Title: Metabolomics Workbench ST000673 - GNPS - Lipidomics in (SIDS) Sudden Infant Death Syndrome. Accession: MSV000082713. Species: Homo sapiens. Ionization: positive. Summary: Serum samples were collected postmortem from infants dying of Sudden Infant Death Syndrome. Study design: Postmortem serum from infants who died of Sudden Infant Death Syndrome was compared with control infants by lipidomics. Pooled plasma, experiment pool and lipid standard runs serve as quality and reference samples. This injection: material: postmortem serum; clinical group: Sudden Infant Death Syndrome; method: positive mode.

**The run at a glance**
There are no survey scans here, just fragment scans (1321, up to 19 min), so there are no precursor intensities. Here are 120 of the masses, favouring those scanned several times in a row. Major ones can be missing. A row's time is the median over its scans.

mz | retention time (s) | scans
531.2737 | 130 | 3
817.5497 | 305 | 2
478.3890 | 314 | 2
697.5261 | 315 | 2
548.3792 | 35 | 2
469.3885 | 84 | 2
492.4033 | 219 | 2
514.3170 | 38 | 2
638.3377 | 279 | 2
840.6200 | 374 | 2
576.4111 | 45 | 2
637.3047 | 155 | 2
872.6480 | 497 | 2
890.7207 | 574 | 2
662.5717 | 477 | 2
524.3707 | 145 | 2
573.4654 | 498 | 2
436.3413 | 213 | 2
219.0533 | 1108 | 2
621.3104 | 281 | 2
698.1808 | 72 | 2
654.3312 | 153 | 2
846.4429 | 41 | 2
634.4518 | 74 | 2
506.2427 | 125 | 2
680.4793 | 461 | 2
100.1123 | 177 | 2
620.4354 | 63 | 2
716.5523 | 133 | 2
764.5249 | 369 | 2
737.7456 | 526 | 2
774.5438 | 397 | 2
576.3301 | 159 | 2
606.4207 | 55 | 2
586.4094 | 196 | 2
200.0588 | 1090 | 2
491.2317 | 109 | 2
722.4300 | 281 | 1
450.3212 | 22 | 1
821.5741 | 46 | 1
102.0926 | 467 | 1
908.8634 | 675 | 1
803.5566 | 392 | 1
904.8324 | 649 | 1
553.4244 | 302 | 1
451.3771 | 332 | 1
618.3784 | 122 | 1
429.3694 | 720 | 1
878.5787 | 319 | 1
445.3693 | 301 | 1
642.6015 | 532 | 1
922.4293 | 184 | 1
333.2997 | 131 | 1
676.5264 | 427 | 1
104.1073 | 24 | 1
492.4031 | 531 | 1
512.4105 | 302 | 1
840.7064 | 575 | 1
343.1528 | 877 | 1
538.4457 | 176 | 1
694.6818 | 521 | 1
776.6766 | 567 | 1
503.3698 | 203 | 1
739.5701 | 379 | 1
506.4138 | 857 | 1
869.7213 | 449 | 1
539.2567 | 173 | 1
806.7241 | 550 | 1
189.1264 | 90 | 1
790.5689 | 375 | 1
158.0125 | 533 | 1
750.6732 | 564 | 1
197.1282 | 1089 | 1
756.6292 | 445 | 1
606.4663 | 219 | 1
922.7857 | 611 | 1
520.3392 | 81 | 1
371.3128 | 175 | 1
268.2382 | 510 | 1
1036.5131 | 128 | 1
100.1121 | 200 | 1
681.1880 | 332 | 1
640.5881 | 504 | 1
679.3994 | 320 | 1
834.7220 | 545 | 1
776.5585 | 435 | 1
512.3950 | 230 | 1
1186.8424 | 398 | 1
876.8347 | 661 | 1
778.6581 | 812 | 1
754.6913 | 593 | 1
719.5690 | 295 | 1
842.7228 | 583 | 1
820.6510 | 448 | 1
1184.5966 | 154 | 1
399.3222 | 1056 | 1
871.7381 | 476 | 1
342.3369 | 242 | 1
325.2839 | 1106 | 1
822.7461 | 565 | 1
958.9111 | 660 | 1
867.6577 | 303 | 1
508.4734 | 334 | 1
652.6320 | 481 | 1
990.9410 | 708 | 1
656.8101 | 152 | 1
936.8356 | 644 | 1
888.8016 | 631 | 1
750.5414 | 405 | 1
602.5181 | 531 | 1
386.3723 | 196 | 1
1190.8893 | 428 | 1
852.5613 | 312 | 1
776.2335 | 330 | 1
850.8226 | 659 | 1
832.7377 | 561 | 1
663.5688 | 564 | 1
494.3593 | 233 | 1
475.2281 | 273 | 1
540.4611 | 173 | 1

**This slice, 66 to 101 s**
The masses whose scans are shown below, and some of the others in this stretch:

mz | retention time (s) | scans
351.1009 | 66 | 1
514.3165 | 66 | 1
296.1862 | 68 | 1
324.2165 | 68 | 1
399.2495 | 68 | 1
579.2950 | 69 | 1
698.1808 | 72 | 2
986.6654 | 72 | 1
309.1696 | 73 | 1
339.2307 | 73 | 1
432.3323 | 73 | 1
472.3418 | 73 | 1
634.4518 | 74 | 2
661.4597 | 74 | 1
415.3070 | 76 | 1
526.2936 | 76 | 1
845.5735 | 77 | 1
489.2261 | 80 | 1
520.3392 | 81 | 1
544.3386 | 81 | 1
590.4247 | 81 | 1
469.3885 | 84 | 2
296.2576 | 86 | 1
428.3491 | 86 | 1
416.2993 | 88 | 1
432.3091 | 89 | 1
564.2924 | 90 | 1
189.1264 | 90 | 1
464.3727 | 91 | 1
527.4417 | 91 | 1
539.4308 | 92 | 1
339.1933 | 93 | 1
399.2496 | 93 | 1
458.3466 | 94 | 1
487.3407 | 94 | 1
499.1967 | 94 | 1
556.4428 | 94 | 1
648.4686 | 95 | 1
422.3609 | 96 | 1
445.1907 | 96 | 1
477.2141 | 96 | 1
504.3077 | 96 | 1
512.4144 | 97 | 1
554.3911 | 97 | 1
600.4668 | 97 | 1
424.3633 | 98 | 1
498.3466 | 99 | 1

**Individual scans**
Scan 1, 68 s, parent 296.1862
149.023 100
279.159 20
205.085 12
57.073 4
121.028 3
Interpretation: Dibutyl phthalate, CCCCOC(=O)c1ccccc1C(=O)OCCCC or a close isomer (C16H22O4, [M+NH4]+). Estimated probability 0.90. Class: Benzene and substituted derivatives.
Fragment ions:
279.159 C16H23O4+ loss of NH3
149.023 C8H5O3+

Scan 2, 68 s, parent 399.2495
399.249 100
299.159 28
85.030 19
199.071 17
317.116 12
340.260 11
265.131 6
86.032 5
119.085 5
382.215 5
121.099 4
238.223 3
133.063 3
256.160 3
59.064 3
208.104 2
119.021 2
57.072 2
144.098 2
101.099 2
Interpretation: The ion is C18H40O7P+. A better scan would help confirm this.

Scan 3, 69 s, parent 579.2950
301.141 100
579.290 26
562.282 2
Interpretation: Appears at about the same time as scan 1, and the two masses fit one molecule, C16H22O4, as [M+NH4]+ there and [2M+Na]+ here. The ion is then C32H44NaO8+.
Fragment ions:
579.290 precursor
301.141 C16H22NaO4+

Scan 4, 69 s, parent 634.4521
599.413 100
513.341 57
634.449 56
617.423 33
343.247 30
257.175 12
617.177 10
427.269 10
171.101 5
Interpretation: Likely formula C33H60O10 ([M+NH4]+, ion C33H64NO10+). Estimated probability 0.73.
Fragment ions:
634.449 precursor
617.423 C33H61O10+ loss of NH3
599.413 C33H59O9+ loss of H2O + NH3
343.247 C19H35O5+
257.175 C14H25O4+
171.101 C9H15O3+
Structure candidates for C33H60O10 [M+NH4]+, most likely first:
CC(C)(CO)COC(=O)CCCCCCCC(=O)OCC(C)(C)COC(=O)CCCCCCCC(=O)OCC(C)(C)CO (in silico), p=0.17
none of these, p=0.83

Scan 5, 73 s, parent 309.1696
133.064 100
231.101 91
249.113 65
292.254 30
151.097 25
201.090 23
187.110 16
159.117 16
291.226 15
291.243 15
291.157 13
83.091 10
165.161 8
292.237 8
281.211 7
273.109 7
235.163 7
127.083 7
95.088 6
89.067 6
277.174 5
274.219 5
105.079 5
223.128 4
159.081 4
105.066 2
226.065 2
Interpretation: Ion formula probably C17H25O5+. This spectrum alone may not be enough to confirm it. Estimated probability 0.56.
Fragment ions:
249.113 C14H17O4+ loss of C3H8O
231.101 C14H15O3+
159.117 C12H15+
151.097 C6H15O4+
133.064 C9H9O+

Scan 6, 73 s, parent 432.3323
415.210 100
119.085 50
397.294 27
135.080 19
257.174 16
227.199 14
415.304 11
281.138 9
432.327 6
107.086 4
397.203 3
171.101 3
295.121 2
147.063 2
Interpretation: Ion formula probably C23H46NO6+. Estimated probability 0.61.
Fragment ions:
432.327 precursor
415.304 C23H43O6+ loss of NH3
397.294 C23H41O5+ loss of H2O + NH3
257.174 C14H25O4+
135.080 C9H11O+
119.085 C9H11+
Structure candidates for C23H42O6 [M+NH4]+, most likely first:
CCCCCCCCC(=O)OCC(C)(C)COC(=O)CCCCCCCC(=O)O (in silico), p=0.14
none of these, p=0.86

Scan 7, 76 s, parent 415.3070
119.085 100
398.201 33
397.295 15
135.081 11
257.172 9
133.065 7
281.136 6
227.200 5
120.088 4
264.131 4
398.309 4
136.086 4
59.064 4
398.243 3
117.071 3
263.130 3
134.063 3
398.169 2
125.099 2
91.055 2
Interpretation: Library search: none. No confident formula. Precursor loses H2O to 397.295. Low-mass fragments fit 135.081 C9H11O+, 119.085 C9H11+.

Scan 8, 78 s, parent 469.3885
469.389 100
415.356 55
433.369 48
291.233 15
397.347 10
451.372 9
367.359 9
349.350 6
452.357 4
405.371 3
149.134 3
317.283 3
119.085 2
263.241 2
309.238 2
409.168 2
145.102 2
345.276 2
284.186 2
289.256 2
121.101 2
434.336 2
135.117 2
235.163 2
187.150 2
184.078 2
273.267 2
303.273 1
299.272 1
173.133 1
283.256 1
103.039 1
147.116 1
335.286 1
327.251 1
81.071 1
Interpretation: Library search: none. Tentative formulas, best first: C28H53O5+, score 0.58. If right, neutral C28H52O5, [M+H]+. If C28H53O5+: assigned ions: 433.369 C28H49O3+, 415.356 C28H47O2+, 405.371 C27H49O2+, 397.347 C28H45O+, 119.085 C9H11+. Precursor loses 2 H2O to 433.369, 3 H2O to 415.356.

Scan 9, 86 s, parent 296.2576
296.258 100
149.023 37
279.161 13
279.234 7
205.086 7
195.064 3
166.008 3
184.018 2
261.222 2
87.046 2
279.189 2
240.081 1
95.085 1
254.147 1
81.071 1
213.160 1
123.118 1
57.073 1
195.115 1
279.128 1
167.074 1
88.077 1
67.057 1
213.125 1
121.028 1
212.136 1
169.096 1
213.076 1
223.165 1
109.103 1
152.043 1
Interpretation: Ion formula probably C18H34NO2+. A better scan would help confirm this.

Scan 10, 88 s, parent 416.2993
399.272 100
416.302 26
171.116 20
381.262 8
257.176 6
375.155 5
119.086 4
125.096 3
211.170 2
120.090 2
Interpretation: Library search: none. Tentative formulas, best first: C22H42NO6+, score 0.79. If right, neutral C22H38O6, [M+NH4]+. If C22H42NO6+: assigned ions: 399.272 C22H39O6+, 381.262 C22H37O5+, 257.176 C14H25O4+, 119.086 C9H11+. Precursor loses NH3 to 399.272.

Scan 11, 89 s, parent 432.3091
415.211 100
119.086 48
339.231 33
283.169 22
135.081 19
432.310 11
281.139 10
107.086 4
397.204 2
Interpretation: The ion is C26H42NO4+.

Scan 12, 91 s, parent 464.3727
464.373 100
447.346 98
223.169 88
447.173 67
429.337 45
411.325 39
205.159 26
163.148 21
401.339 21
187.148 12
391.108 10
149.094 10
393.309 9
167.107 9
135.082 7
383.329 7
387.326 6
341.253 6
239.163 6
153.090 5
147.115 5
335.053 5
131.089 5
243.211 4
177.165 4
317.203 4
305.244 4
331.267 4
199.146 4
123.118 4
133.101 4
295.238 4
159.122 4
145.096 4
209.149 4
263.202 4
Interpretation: Likely formula C28H46O4 ([M+NH4]+, ion C28H50NO4+). Estimated probability 0.75.
Fragment ions:
464.373 precursor
447.346 C28H47O4+ loss of NH3
429.337 C28H45O3+ loss of H2O + NH3
411.325 C28H43O2+ loss of 2 H2O + NH3
401.339 C27H45O2+ loss of CH5NO2
387.326 C26H43O2+ loss of C2H7NO2
383.329 C27H43O+
243.211 C18H27+
239.163 C14H23O3+
223.169 C14H23O2+
205.159 C14H21O+
187.148 C14H19+
167.107 C10H15O2+
163.148 C12H19+
153.090 C9H13O2+

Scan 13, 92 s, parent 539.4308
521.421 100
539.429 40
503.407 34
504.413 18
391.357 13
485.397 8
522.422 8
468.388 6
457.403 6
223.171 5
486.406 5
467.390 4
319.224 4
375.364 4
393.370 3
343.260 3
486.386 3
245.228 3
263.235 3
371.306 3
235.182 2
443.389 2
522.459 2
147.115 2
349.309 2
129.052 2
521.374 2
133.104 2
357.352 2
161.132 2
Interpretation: Likely formula C32H58O6 ([M+H]+, ion C32H59O6+). Estimated probability 0.71.
Fragment ions:
539.429 precursor
521.421 C32H57O5+ loss of H2O
503.407 C32H55O4+ loss of 2 H2O
485.397 C32H53O3+ loss of 3 H2O
467.390 C32H51O2+
457.403 C31H53O2+
391.357 C26H47O2+
Structure candidates for C32H58O6 [M+H]+, most likely first:
13,20-dioxodotriacontanedioic acid, O=C(O)CCCCCCCCCCCC(=O)CCCCCCC(=O)CCCCCCCCCCCC(=O)O, p=0.11
none of these, p=0.89

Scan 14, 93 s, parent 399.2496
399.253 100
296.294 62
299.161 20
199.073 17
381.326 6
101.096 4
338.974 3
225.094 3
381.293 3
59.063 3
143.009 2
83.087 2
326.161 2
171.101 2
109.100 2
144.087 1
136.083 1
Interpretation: The ion is C18H40O7P+. A better scan would help confirm this.

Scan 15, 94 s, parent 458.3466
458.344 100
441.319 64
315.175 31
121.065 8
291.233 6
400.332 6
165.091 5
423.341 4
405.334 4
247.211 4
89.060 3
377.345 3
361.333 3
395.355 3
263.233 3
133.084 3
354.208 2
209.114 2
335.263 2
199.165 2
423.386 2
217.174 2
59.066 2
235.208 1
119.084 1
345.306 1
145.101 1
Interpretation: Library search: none. No confident formula. Precursor loses NH3 to 441.319. Low-mass fragments fit 89.060 C4H9O2+.

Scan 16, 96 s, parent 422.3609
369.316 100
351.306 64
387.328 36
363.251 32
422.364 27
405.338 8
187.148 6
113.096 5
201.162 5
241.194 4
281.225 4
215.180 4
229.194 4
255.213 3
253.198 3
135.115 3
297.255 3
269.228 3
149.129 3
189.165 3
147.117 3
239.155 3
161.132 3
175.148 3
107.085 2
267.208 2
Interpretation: Ion formula probably C26H48NO3+. Estimated probability 0.67. Class: Steroids and steroid derivatives.
Fragment ions:
422.364 precursor
405.338 C26H45O3+ loss of NH3
387.328 C26H43O2+ loss of H2O + NH3
369.316 C26H41O+ loss of 2 H2O + NH3
351.306 C26H39+
187.148 C14H19+
113.096 C7H13O+

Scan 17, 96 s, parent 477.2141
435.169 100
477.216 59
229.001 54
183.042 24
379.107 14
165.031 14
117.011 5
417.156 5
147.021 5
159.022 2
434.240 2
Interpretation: Ion formula probably C22H39O7P2+. Estimated probability 0.74.
Fragment ions:
477.216 precursor
435.169 C19H33O7P2+ loss of C3H6
379.107 C15H25O7P2+ loss of C7H14
229.001 C5H11O6P2+
165.031 C5H10O4P+
147.021 C5H8O3P+

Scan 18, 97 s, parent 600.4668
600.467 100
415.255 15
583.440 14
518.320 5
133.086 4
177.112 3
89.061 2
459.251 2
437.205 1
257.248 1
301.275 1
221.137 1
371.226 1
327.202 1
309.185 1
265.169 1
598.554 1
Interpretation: [M+NH4]+ of C30H62O10; a weak lead is Polidocanol, CCCCCCCCCCCCOCCOCCOCCOCCOCCOCCOCCOCCOCCO or something close to it. Estimated probability 0.65. Class: Organooxygen compounds.
Fragment ions:
600.467 precursor
583.440 C30H63O10+ loss of NH3
415.255 C18H39O10+
371.226 C16H35O9+
327.202 C14H31O8+
301.275 C18H37O3+
257.248 C16H33O2+
177.112 C8H17O4+
133.086 C6H13O3+

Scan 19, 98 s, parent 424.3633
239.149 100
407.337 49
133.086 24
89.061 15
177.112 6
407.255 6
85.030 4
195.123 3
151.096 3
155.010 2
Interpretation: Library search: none. No confident formula. Precursor loses NH3 to 407.337. Low-mass fragments fit 133.086 C6H13O3+.

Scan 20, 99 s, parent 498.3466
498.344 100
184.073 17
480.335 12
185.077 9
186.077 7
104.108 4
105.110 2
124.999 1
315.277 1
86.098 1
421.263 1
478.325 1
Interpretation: The ion is C24H51NO7P+. What was isolated is the M+2 isotope of that ion.

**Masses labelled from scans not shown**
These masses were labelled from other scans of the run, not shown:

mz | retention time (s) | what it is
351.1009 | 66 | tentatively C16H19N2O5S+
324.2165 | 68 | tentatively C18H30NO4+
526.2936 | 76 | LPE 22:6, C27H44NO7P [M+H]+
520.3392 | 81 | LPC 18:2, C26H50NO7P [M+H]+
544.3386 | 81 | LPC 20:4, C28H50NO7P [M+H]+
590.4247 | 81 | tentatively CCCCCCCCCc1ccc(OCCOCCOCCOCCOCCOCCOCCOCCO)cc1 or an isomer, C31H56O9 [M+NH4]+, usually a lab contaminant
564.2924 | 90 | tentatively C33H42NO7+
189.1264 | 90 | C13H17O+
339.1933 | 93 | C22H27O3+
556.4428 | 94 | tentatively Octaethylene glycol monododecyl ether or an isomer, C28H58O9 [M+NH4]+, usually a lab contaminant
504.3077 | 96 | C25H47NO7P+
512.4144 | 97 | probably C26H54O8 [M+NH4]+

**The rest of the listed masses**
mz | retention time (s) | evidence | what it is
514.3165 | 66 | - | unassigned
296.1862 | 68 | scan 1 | Dibutyl phthalate or an isomer, C16H22O4 [M+NH4]+, usually a lab contaminant
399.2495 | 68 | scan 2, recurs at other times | probably C18H40O7P+ (perhaps background, or a peak's tail)
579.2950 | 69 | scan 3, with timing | probably [2M+Na]+ of the molecule that gives 296.1862 (Dibutyl phthalate or an isomer), usually a lab contaminant
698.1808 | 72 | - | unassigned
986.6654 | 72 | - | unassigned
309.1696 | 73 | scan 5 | tentatively C17H25O5+
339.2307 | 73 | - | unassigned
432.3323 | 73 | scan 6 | tentatively C23H46NO6+
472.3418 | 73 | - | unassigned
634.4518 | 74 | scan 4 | probably C33H60O10 [M+NH4]+
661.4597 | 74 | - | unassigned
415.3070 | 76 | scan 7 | unassigned
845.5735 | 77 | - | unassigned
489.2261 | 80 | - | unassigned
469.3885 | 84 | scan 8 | unassigned
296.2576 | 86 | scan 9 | tentatively C18H34NO2+
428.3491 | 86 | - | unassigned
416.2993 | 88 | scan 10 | unassigned
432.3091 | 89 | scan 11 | probably C26H42NO4+
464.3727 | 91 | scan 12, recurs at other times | probably C28H46O4 [M+NH4]+ (perhaps background, or a peak's tail)
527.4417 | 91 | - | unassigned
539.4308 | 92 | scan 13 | probably C32H58O6 [M+H]+
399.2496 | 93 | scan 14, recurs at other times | probably C18H40O7P+ (perhaps background, or a peak's tail)
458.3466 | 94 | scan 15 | unassigned
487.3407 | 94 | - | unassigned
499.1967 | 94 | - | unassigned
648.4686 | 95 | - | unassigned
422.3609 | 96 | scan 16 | tentatively C26H48NO3+
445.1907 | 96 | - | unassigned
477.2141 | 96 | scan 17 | tentatively C22H39O7P2+
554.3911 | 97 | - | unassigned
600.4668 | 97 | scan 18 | tentatively Polidocanol or an isomer, C30H62O10 [M+NH4]+, usually a lab contaminant
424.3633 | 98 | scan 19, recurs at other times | unassigned (perhaps background, or a peak's tail)
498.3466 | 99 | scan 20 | perhaps an isotope peak of C24H51NO7P+

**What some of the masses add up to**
- At 68 s, 2 masses probably come from one molecule, Dibutyl phthalate or an isomer (C16H22O4), usually a lab contaminant: 296.1862 [M+NH4]+ and 579.2950 [2M+Na]+.